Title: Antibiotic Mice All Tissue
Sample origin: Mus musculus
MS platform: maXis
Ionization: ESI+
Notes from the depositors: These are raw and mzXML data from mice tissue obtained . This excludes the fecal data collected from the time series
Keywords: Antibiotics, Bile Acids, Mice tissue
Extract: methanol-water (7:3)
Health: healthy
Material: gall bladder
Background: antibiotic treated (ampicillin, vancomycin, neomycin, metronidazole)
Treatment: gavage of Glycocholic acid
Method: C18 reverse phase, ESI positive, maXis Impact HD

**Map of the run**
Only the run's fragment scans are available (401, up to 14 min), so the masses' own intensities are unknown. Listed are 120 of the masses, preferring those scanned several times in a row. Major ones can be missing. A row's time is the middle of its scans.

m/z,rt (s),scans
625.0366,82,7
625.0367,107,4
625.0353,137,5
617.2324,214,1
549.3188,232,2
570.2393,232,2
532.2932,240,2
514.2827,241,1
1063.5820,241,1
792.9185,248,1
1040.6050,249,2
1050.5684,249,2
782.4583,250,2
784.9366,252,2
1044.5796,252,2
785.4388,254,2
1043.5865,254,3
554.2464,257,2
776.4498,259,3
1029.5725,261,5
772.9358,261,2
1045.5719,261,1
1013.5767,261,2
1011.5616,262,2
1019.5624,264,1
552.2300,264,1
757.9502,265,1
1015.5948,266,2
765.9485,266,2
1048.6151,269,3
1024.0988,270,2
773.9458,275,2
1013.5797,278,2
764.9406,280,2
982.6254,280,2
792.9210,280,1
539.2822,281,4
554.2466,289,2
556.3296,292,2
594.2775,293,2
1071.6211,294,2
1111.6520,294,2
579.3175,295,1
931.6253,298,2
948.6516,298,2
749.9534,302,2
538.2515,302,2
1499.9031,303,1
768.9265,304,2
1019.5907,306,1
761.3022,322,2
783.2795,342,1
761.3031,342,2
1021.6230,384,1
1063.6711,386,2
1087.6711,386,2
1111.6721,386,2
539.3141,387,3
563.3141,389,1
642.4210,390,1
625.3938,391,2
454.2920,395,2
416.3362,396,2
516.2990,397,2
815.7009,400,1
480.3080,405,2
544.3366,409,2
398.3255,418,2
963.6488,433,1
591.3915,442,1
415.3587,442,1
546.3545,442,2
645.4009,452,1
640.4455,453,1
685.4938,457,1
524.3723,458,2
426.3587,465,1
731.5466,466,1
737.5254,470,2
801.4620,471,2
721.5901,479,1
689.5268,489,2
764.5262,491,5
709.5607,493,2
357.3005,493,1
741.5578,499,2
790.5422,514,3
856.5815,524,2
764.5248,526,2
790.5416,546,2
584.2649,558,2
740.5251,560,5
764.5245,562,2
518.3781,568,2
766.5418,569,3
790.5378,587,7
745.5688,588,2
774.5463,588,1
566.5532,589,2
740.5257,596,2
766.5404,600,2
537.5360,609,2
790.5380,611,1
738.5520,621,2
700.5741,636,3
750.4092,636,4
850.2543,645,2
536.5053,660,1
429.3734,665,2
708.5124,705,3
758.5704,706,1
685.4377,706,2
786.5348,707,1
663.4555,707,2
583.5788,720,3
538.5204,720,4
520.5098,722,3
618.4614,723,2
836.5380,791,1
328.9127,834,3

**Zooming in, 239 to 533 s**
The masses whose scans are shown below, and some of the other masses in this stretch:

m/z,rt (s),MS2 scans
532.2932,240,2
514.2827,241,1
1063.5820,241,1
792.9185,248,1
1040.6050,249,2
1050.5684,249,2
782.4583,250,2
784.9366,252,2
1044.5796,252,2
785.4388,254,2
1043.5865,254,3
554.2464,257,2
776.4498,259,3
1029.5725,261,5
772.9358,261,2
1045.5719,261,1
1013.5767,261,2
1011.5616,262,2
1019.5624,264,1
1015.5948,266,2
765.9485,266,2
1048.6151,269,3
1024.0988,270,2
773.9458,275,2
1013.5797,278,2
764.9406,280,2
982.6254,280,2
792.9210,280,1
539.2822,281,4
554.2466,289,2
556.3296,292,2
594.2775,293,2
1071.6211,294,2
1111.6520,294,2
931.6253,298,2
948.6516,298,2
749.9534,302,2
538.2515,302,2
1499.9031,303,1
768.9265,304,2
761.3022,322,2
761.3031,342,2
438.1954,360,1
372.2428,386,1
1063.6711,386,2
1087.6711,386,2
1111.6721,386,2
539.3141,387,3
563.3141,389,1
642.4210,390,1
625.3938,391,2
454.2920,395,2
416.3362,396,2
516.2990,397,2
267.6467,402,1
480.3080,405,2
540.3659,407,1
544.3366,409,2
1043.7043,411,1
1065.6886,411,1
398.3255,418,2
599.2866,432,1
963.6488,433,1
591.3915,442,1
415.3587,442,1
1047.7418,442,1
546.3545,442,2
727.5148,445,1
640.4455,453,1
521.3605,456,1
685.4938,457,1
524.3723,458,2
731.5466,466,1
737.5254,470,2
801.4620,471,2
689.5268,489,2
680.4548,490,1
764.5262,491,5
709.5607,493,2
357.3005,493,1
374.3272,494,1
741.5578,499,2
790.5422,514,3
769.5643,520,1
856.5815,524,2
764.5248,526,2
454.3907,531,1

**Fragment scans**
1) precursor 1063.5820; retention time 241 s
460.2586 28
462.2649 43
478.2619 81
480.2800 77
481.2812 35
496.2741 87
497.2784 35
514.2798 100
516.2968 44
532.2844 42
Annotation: C52H91N2O16S2+; most likely C26H45NO8S as [2M+H]+. No structure assigned. This ion alone may not settle the call. (p = 0.81)

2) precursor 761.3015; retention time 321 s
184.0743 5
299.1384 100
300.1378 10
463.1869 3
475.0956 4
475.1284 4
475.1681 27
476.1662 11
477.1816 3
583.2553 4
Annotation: [M+H]+ of C39H44N4O12; a weak lead is Bilirubin glucuronide, C=CC1=C(C)C(=Cc2[nH]c(Cc3[nH]c(C=C4NC(=O)C(C)=C4C=C)c(C)c3CCC(=O)O)c(CCC(=O)OC3OC(C(=O)O)C(O)C(O)C3O)c2C)NC1=O or something close to it. (p = 0.52). Likely class: Tetrapyrroles and derivatives.
Structure candidates for C39H44N4O12 [M+H]+, most likely first: 0.23 Bilirubin glucuronide, C=CC1=C(C)C(=Cc2[nH]c(Cc3[nH]c(C=C4NC(=O)C(C)=C4C=C)c(C)c3CCC(=O)O)c(CCC(=O)OC3OC(C(=O)O)C(O)C(O)C3O)c2C)NC1=O | 0.21 mono(glucosyluronic acid)bilirubin, C=CC1=C(C)C(=Cc2[nH]c(Cc3[nH]c(C=C4NC(=O)C(C)=C4C=C)c(C)c3CCC(=O)OC3OC(C(=O)O)C(O)C(O)C3O)c(CCC(=O)O)c2C)NC1=O | 0.03 C=CC1=C(C)C(=Cc2[nH]c(Cc3[nH]c(C=C4NC(=O)C(C)=C4C=C)c(C)c3CCC(=O)O)c(CCC(=O)OC3C(O)C(O)OC(C(=O)O)C3O)c2C)NC1=O | 0.03 C=CC1=C(C)C(=Cc2[nH]c(Cc3[nH]c(C=C4NC(=O)C(C)=C4C=C)c(C)c3CCC(=O)O)c(CCC(=O)OC3C(O)OC(C(=O)O)C(O)C3O)c2C)NC1=O | 0.50 something else
Peaks: 299.1384 = C17H19N2O3+

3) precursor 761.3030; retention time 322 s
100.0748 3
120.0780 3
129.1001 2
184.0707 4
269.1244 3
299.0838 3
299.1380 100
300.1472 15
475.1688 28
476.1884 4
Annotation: [M+H]+ of C39H44N4O12; a weak lead is Bilirubin glucuronide, C=CC1=C(C)C(=Cc2[nH]c(Cc3[nH]c(C=C4NC(=O)C(C)=C4C=C)c(C)c3CCC(=O)O)c(CCC(=O)OC3OC(C(=O)O)C(O)C(O)C3O)c2C)NC1=O or something close to it. (p = 0.52). Likely class: Tetrapyrroles and derivatives.
Structure candidates for C39H44N4O12 [M+H]+, most likely first: 0.23 Bilirubin glucuronide, C=CC1=C(C)C(=Cc2[nH]c(Cc3[nH]c(C=C4NC(=O)C(C)=C4C=C)c(C)c3CCC(=O)O)c(CCC(=O)OC3OC(C(=O)O)C(O)C(O)C3O)c2C)NC1=O | 0.21 mono(glucosyluronic acid)bilirubin, C=CC1=C(C)C(=Cc2[nH]c(Cc3[nH]c(C=C4NC(=O)C(C)=C4C=C)c(C)c3CCC(=O)OC3OC(C(=O)O)C(O)C(O)C3O)c(CCC(=O)O)c2C)NC1=O | 0.03 C=CC1=C(C)C(=Cc2[nH]c(Cc3[nH]c(C=C4NC(=O)C(C)=C4C=C)c(C)c3CCC(=O)O)c(CCC(=O)OC3C(O)C(O)OC(C(=O)O)C3O)c2C)NC1=O | 0.03 C=CC1=C(C)C(=Cc2[nH]c(Cc3[nH]c(C=C4NC(=O)C(C)=C4C=C)c(C)c3CCC(=O)O)c(CCC(=O)OC3C(O)OC(C(=O)O)C(O)C3O)c2C)NC1=O | 0.50 something else
Peaks: 299.1380 = C17H19N2O3+ | 300.1472 = C20H18N3+

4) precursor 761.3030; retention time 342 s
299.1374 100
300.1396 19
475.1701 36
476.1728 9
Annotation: [M+H]+ of C39H44N4O12; a weak lead is Bilirubin glucuronide, C=CC1=C(C)C(=Cc2[nH]c(Cc3[nH]c(C=C4NC(=O)C(C)=C4C=C)c(C)c3CCC(=O)O)c(CCC(=O)OC3OC(C(=O)O)C(O)C(O)C3O)c2C)NC1=O or something close to it. (p = 0.53).
Structure candidates for C39H44N4O12 [M+H]+, most likely first: 0.23 Bilirubin glucuronide, C=CC1=C(C)C(=Cc2[nH]c(Cc3[nH]c(C=C4NC(=O)C(C)=C4C=C)c(C)c3CCC(=O)O)c(CCC(=O)OC3OC(C(=O)O)C(O)C(O)C3O)c2C)NC1=O | 0.21 mono(glucosyluronic acid)bilirubin, C=CC1=C(C)C(=Cc2[nH]c(Cc3[nH]c(C=C4NC(=O)C(C)=C4C=C)c(C)c3CCC(=O)OC3OC(C(=O)O)C(O)C(O)C3O)c(CCC(=O)O)c2C)NC1=O | 0.03 C=CC1=C(C)C(=Cc2[nH]c(Cc3[nH]c(C=C4NC(=O)C(C)=C4C=C)c(C)c3CCC(=O)O)c(CCC(=O)OC3C(O)C(O)OC(C(=O)O)C3O)c2C)NC1=O | 0.03 C=CC1=C(C)C(=Cc2[nH]c(Cc3[nH]c(C=C4NC(=O)C(C)=C4C=C)c(C)c3CCC(=O)O)c(CCC(=O)OC3C(O)OC(C(=O)O)C(O)C3O)c2C)NC1=O | 0.50 something else
Peaks: 299.1374 = C17H19N2O3+

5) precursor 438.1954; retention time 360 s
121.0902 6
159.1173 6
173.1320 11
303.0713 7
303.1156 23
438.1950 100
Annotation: Ion formula probably C24H30NaO6+. The selected precursor is its M+1 isotope peak. (p = 0.61)

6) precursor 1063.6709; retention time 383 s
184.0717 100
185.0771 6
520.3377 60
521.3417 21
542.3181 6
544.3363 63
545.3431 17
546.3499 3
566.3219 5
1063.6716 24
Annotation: Ion formula probably C52H100N2NaO14P2+. The selected precursor is its M+2 isotope peak.

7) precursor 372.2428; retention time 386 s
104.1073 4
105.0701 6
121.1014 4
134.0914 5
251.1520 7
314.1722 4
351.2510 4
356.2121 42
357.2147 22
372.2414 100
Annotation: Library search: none. Formula: undetermined. Small ions: 121.1014 C9H13+, 105.0701 C8H9+, 104.1073 C5H14NO+.

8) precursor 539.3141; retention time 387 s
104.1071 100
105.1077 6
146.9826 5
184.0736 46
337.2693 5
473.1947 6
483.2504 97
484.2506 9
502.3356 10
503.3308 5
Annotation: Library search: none. Formula: undetermined. Losses from the precursor: C4H8 to 483.2504. Small ions: 104.1071 C5H14NO+. Possible markers: 104.1071 (choline).

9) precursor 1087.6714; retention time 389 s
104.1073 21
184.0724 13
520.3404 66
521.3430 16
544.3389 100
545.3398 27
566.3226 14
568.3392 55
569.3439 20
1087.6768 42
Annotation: Ion formula probably C56H101N2O14P2+. This scan alone may not settle the call. Much of the strong signal is not assigned to this ion.

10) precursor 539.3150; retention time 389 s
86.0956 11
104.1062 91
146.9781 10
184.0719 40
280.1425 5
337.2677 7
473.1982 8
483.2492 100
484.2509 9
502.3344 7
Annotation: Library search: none. Formula: undetermined. Losses from the precursor: C4H8 to 483.2492. Small ions: 104.1062 C5H14NO+, 86.0956 C5H12N+. Possible markers: 104.1062 (choline).

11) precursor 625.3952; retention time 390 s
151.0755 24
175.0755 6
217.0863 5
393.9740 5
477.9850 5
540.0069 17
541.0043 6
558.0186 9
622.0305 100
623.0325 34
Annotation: Ion formula probably C34H57O10+. This scan alone may not settle the call. Much of the strong signal is not assigned to this ion.

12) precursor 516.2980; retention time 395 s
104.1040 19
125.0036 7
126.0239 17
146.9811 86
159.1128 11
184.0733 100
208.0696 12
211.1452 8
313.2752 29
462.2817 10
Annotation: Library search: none. Formula: undetermined.

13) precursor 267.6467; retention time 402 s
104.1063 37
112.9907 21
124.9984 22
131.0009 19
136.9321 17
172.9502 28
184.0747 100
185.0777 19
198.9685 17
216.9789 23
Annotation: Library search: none. Formula: undetermined.

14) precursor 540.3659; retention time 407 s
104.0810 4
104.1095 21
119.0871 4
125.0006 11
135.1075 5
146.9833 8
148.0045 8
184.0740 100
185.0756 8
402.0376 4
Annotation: A weak lead: LPC 18:0;O, C26H54NO8P, [M+H]+. This scan alone may not settle the call. (p = 0.56).
Peaks: 125.0006 = C2H6O4P+ | 146.9833 = C4H4O4P+

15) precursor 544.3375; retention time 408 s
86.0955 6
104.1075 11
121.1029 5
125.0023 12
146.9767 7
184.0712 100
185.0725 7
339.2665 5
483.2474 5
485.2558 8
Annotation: A weak lead: LPC 20:4, C28H50NO7P, [M+H]+. (p = 0.50).
Peaks: 86.0955 = C5H12N+ | 104.1075 = C5H14NO+ | 184.0712 = C5H15NO4P+ | 339.2665 = C17H40O4P+

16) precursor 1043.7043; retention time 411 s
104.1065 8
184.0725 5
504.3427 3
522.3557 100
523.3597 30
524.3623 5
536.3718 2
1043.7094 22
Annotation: The ion is C52H105N2O14P2+. Much of the strong signal is not assigned to this ion.

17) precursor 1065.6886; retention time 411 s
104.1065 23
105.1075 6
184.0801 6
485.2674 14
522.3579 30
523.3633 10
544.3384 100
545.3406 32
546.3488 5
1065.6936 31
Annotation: The ion is C52H104N2NaO14P2+. Much of the strong signal is not assigned to this ion.

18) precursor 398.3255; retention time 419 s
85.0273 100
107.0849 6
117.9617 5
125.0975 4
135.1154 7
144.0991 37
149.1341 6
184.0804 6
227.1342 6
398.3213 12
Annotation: The ion is C23H44NO4+. This scan alone may not settle the call. (p = 0.97).
Peaks: 85.0273 = C4H5O2+ | 107.0849 = C8H11+ | 135.1154 = C10H15+ | 398.3213 = C23H44NO4+ (precursor)

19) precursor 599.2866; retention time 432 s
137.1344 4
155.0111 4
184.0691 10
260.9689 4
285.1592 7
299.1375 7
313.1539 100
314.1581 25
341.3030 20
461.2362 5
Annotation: [M+H]+ of C34H38N4O6; a weak lead is C=CC1=C(C)C(=Cc2[nH]c(Cc3[nH]c(C=C4NC(=O)C(C)=C4C=C)c(C)c3CCC(=O)O)c(CCC(=O)OC)c2C)NC1=O or something close to it. (p = 0.50). Likely class: Tetrapyrroles and derivatives.
Structure candidates for C34H38N4O6 [M+H]+, most likely first: 0.17 C=CC1=C(C)C(=Cc2[nH]c(Cc3[nH]c(C=C4NC(=O)C(C)=C4C=C)c(C)c3CCC(=O)O)c(CCC(=O)OC)c2C)NC1=O | 0.10 C=CC1=C(C)C(=O)NC1=Cc1[nH]c(C(C)c2[nH]c(C=C3NC(=O)C(C)=C3C=C)c(C)c2CCC(=O)O)c(CCC(=O)O)c1C | 0.08 C=CC1=C(C)C(=Cc2[nH]c(Cc3[nH]c(C=C4NC(=O)C(C)=C4C=C)c(C)c3CCC(=O)OC)c(CCC(=O)O)c2C)NC1=O | 0.05 C=CC1=C(C)C(=O)NC1=Cc1[nH]c(Cc2[nH]c(C=C3NC(=O)C(C)=C3C=C)c(C)c2CCC(=O)OC)c(CCC(=O)O)c1C | 0.60 something else
Peaks: 285.1592 = C17H21N2O2+ | 299.1375 = C17H19N2O3+ | 313.1539 = C18H21N2O3+

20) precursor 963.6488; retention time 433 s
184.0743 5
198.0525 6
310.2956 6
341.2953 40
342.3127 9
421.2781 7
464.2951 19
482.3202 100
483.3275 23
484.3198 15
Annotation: Ion formula probably C46H97N2O14P2+. This scan alone may not settle the call. (p = 0.66).
Peaks: 342.3127 = C24H40N+

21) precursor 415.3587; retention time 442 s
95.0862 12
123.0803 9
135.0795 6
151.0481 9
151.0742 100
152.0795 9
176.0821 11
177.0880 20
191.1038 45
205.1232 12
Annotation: Ion formula probably C28H47O2+. (p = 0.87). Likely class: Prenol lipids.
Structure candidates for C28H46O2 [M+H]+, most likely first: 0.28 CC(C)=CCCC(C)CCCC(C)CCCC1(C)CCc2cc(O)c(C)c(C)c2O1 | 0.13 CC(C)=CCCC(C)CCCC(C)CCCC1(C)CCc2c(C)c(O)cc(C)c2O1 | 0.59 something else
Peaks: 95.0862 = C7H11+ | 123.0803 = C8H11O+ | 135.0795 = C9H11O+ | 151.0742 = C9H11O2+ | 205.1232 = C13H17O2+

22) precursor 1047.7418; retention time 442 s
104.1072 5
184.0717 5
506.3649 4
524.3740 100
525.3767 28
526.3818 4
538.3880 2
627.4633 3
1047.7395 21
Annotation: The ion is C52H109N2O14P2+. Much of the strong signal is not assigned to this ion.

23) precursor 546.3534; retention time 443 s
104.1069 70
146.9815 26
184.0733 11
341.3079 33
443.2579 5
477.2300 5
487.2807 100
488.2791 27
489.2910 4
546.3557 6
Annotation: Level 3: C26H54NO7P | [M+Na]+ | LPC 18:0 or isomer. Class: lysophosphatidylcholine.
Peaks: 104.1069 = C5H14NO+ | 146.9815 = C2H5NaO4P+ | 487.2807 = C23H45NaO7P+ (loss of C3H9N) | 546.3557 = C26H54NNaO7P+ (precursor)

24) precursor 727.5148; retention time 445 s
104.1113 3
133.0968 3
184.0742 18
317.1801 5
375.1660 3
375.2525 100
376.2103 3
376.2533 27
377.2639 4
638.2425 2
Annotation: Ion formula probably C42H72NaO8+. (p = 0.86)

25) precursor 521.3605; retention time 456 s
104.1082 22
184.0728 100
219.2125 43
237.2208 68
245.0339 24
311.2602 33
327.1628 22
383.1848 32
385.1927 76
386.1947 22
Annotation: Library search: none. Formula: undetermined. Small ions: 104.1082 C5H14NO+. Possible markers: 104.1082 (choline).

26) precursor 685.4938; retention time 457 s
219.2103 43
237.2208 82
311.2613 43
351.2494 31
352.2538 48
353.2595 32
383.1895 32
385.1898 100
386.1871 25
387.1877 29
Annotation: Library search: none. Formula: undetermined.

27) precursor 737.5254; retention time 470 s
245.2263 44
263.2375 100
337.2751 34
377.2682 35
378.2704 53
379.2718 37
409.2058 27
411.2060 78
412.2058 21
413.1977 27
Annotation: A weak lead: SM 36:6;O3, C41H73N2O7P, [M+H]+. This scan alone may not settle the call. (p = 0.70).
Peaks: 245.2263 = C18H29+ | 263.2375 = C18H31O+ | 409.2058 = C17H34N2O7P+ | 411.2060 = C20H32N2O5P+

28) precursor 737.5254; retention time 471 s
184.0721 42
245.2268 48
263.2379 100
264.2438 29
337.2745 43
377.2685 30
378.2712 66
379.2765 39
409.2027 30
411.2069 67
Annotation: A weak lead: SM 36:6;O3, C41H73N2O7P, [M+H]+. This scan alone may not settle the call. (p = 0.70).
Peaks: 184.0721 = C5H15NO4P+ | 245.2268 = C18H29+ | 263.2379 = C18H31O+

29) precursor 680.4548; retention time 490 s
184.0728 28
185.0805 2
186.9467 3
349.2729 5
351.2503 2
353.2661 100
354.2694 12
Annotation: C34H67NO10P+; most likely C34H66NO10P as [M+H]+. No structure assigned. (p = 0.86).
Peaks: 184.0728 = C5H15NO4P+ | 349.2729 = C22H37O3+ | 353.2661 = C21H37O4+

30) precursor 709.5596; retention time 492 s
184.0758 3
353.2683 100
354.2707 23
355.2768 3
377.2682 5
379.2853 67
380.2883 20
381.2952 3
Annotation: Ion formula probably C42H77O8+. This ion alone may not settle the call. (p = 0.56).
Peaks: 353.2683 = C21H37O4+ | 377.2682 = C23H37O4+ | 379.2853 = C23H39O4+

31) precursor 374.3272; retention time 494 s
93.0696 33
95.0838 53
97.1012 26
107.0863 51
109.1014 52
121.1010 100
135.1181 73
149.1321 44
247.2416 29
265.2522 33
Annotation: Likely the lipid MG 18:1 (C21H40O4, [M+NH4]+). (p = 0.81).
Peaks: 93.0696 = C7H9+ | 95.0838 = C7H11+ | 97.1012 = C7H13+ | 107.0863 = C8H11+ | 109.1014 = C8H13+ | 121.1010 = C9H13+ | 149.1321 = C11H17+ | 247.2416 = C18H31+ | 265.2522 = C18H33O+

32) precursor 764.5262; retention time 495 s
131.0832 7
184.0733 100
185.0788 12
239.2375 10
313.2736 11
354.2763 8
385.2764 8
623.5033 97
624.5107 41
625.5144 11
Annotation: The ion is C43H75NO8P+. (p = 0.97). Likely class: Glycerophospholipids. This scan alone may not settle the call.
Peaks: 239.2375 = C16H31O+ | 313.2736 = C19H37O3+ | 623.5033 = C41H67O4+

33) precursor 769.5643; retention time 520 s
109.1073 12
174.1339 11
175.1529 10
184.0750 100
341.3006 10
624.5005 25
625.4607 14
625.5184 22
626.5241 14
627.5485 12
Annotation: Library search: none. Formula: undetermined.

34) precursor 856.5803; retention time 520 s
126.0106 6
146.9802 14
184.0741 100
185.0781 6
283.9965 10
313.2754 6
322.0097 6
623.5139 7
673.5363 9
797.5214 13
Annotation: C50H83NO8P+; most likely C50H84NO9P as [M+H-H2O]+. No structure assigned. (p = 0.73).
Peaks: 283.9965 = C10H7NO7P+

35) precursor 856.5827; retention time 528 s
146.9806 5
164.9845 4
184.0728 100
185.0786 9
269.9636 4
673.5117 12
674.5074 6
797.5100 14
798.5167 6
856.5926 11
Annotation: C50H83NO8P+; most likely C50H82NO8P as [M+H]+. No structure assigned. (p = 0.91). Likely class: Glycerophospholipids. This scan alone may not settle the call.
Peaks: 184.0728 = C5H15NO4P+ | 797.5100 = C47H74O8P+ (loss of C3H9N)

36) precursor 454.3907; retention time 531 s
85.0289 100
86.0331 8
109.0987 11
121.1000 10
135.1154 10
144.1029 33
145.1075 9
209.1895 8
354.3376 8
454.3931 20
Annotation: Ion formula probably C27H52NO4+. (p = 0.78).
Peaks: 85.0289 = C4H5O2+ | 121.1000 = C9H13+ | 135.1154 = C10H15+ | 144.1029 = C7H14NO2+ | 209.1895 = C14H25O+ | 354.3376 = C22H44NO2+

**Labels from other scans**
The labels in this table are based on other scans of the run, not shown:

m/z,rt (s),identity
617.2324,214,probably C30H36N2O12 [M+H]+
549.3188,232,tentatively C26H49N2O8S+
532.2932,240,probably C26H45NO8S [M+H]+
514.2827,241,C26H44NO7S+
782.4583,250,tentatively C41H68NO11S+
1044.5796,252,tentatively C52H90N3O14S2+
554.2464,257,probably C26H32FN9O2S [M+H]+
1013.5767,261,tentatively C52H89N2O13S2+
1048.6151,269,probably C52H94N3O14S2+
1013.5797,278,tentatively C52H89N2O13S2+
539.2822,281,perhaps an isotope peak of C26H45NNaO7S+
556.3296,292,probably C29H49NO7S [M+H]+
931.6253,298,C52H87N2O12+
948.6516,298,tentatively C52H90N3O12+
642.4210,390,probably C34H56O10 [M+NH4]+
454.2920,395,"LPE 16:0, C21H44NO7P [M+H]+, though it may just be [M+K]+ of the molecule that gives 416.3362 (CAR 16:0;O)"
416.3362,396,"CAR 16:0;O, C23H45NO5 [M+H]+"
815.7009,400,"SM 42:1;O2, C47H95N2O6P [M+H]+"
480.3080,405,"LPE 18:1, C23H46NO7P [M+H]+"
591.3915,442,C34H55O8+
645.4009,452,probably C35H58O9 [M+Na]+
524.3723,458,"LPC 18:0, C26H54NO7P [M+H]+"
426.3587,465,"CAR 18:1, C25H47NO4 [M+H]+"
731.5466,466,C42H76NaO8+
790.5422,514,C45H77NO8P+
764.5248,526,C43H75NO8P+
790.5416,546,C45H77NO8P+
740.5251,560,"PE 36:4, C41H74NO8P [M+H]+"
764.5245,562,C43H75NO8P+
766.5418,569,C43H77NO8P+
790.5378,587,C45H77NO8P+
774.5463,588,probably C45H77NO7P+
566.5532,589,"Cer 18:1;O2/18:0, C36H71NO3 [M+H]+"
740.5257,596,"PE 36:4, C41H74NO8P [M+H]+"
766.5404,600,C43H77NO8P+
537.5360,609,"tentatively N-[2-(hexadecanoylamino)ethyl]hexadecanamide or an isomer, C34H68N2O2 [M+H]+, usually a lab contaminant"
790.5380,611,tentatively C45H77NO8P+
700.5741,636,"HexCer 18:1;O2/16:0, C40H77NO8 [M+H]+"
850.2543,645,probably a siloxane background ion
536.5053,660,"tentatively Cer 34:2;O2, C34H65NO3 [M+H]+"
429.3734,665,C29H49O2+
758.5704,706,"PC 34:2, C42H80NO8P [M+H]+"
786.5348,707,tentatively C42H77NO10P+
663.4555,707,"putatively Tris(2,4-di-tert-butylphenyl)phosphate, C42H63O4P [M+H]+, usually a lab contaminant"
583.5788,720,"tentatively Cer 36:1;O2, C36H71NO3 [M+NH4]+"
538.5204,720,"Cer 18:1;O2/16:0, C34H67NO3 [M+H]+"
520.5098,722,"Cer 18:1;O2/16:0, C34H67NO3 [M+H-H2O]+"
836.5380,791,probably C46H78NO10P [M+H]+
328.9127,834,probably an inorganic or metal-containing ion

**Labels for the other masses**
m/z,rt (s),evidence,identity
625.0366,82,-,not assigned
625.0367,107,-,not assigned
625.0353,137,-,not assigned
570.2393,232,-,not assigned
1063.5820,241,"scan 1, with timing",probably [2M+H]+ of the molecule that gives 532.2932 (C26H45NO8S)
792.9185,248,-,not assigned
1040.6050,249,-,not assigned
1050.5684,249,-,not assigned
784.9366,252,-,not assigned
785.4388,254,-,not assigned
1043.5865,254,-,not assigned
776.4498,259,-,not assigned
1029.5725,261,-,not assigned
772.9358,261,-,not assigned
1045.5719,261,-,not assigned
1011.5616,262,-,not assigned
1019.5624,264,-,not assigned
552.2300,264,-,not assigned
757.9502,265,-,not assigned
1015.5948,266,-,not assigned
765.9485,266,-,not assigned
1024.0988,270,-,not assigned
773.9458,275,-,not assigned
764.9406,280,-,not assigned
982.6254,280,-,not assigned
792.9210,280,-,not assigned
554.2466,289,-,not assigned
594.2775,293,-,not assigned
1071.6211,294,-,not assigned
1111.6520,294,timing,probably [2M+H]+ of the molecule that gives 556.3296 (C29H49NO7S)
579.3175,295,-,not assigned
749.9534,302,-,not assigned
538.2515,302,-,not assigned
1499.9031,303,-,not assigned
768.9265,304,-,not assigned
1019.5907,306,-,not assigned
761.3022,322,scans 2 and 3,"tentatively Bilirubin glucuronide or an isomer, C39H44N4O12 [M+H]+"
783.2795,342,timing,probably [M+Na]+ of the molecule that gives 761.3031 (tentatively Bilirubin glucuronide or an isomer)
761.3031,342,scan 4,"tentatively Bilirubin glucuronide or an isomer, C39H44N4O12 [M+H]+"
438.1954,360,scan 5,perhaps an isotope peak of C24H30NaO6+
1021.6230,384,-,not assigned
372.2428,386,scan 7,not assigned
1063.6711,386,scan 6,perhaps an isotope peak of C52H100N2NaO14P2+
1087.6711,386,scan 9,tentatively C56H101N2O14P2+ (the spectrum may be mixed)
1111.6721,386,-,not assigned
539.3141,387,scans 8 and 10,not assigned
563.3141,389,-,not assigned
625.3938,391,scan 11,tentatively C34H57O10+ (the spectrum may be mixed)
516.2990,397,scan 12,not assigned
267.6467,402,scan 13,not assigned
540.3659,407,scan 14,"tentatively LPC 18:0;O, C26H54NO8P [M+H]+"
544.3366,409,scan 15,"tentatively LPC 20:4, C28H50NO7P [M+H]+"
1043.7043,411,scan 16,probably C52H105N2O14P2+ (the spectrum may be mixed)
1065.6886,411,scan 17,probably C52H104N2NaO14P2+ (the spectrum may be mixed)
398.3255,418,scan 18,probably C23H44NO4+
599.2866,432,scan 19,"tentatively C=CC1=C(C)C(=Cc2[nH]c(Cc3[nH]c(C=C4NC(=O)C(C)=C4C=C)c(C)c3CCC(=O)O)c(CCC(=O)OC)c2C)NC1=O or an isomer, C34H38N4O6 [M+H]+"
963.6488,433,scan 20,tentatively C46H97N2O14P2+
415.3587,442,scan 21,tentatively C28H47O2+
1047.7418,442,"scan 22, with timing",probably [2M+H]+ of the molecule that gives 546.3545 (tentatively LPC 18:0 or an isomer)
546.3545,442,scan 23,"tentatively LPC 18:0 or an isomer, C26H54NO7P [M+Na]+"
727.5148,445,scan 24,tentatively C42H72NaO8+
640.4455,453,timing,probably [M+NH4]+ of the molecule that gives 645.4009 (C35H58O9)
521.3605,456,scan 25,not assigned
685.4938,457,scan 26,not assigned
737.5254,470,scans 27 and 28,"tentatively SM 36:6;O3, C41H73N2O7P [M+H]+"
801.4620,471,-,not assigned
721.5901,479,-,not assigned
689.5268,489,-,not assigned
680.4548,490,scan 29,probably C34H66NO10P [M+H]+
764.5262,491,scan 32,probably C43H75NO8P+
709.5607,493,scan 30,tentatively C42H77O8+
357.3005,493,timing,probably [M+H]+ of the molecule that gives 374.3272 (likely MG 18:1)
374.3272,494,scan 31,"likely MG 18:1, C21H40O4 [M+NH4]+"
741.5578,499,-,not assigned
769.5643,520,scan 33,not assigned
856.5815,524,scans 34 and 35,probably C50H84NO9P [M+H-H2O]+
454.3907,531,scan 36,tentatively C27H52NO4+
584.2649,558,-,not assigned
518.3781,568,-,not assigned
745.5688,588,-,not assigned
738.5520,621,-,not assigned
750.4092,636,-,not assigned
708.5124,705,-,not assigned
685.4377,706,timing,"probably [M+Na]+ of the molecule that gives 663.4555 (putatively Tris(2,4-di-tert-butylphenyl)phosphate), usually a lab contaminant"
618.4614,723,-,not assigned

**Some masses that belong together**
- At 240 s, 2 masses probably come from one molecule, C26H45NO8S: 532.2932 [M+H]+ and 1063.5820 [2M+H]+.
- At 292 s, 2 masses probably come from one molecule, C29H49NO7S: 556.3296 [M+H]+ and 1111.6520 [2M+H]+.
- At 342 s, 2 masses probably come from one molecule, tentatively Bilirubin glucuronide or an isomer (C39H44N4O12): 761.3031 [M+H]+ and 783.2795 [M+Na]+.
- At 442 s, 2 masses probably come from one molecule, tentatively LPC 18:0 or an isomer (C26H54NO7P): 546.3545 [M+Na]+ and 1047.7418 [2M+H]+.
- At 452 s, 2 masses probably come from one molecule, C35H58O9: 645.4009 [M+Na]+ and 640.4455 [M+NH4]+.
- At 494 s, 2 masses probably come from one molecule, likely MG 18:1 (C21H40O4): 374.3272 [M+NH4]+ and 357.3005 [M+H]+.
- At 707 s, 2 masses probably come from one molecule, putatively Tris(2,4-di-tert-butylphenyl)phosphate (C42H63O4P), usually a lab contaminant: 663.4555 [M+H]+ and 685.4377 [M+Na]+.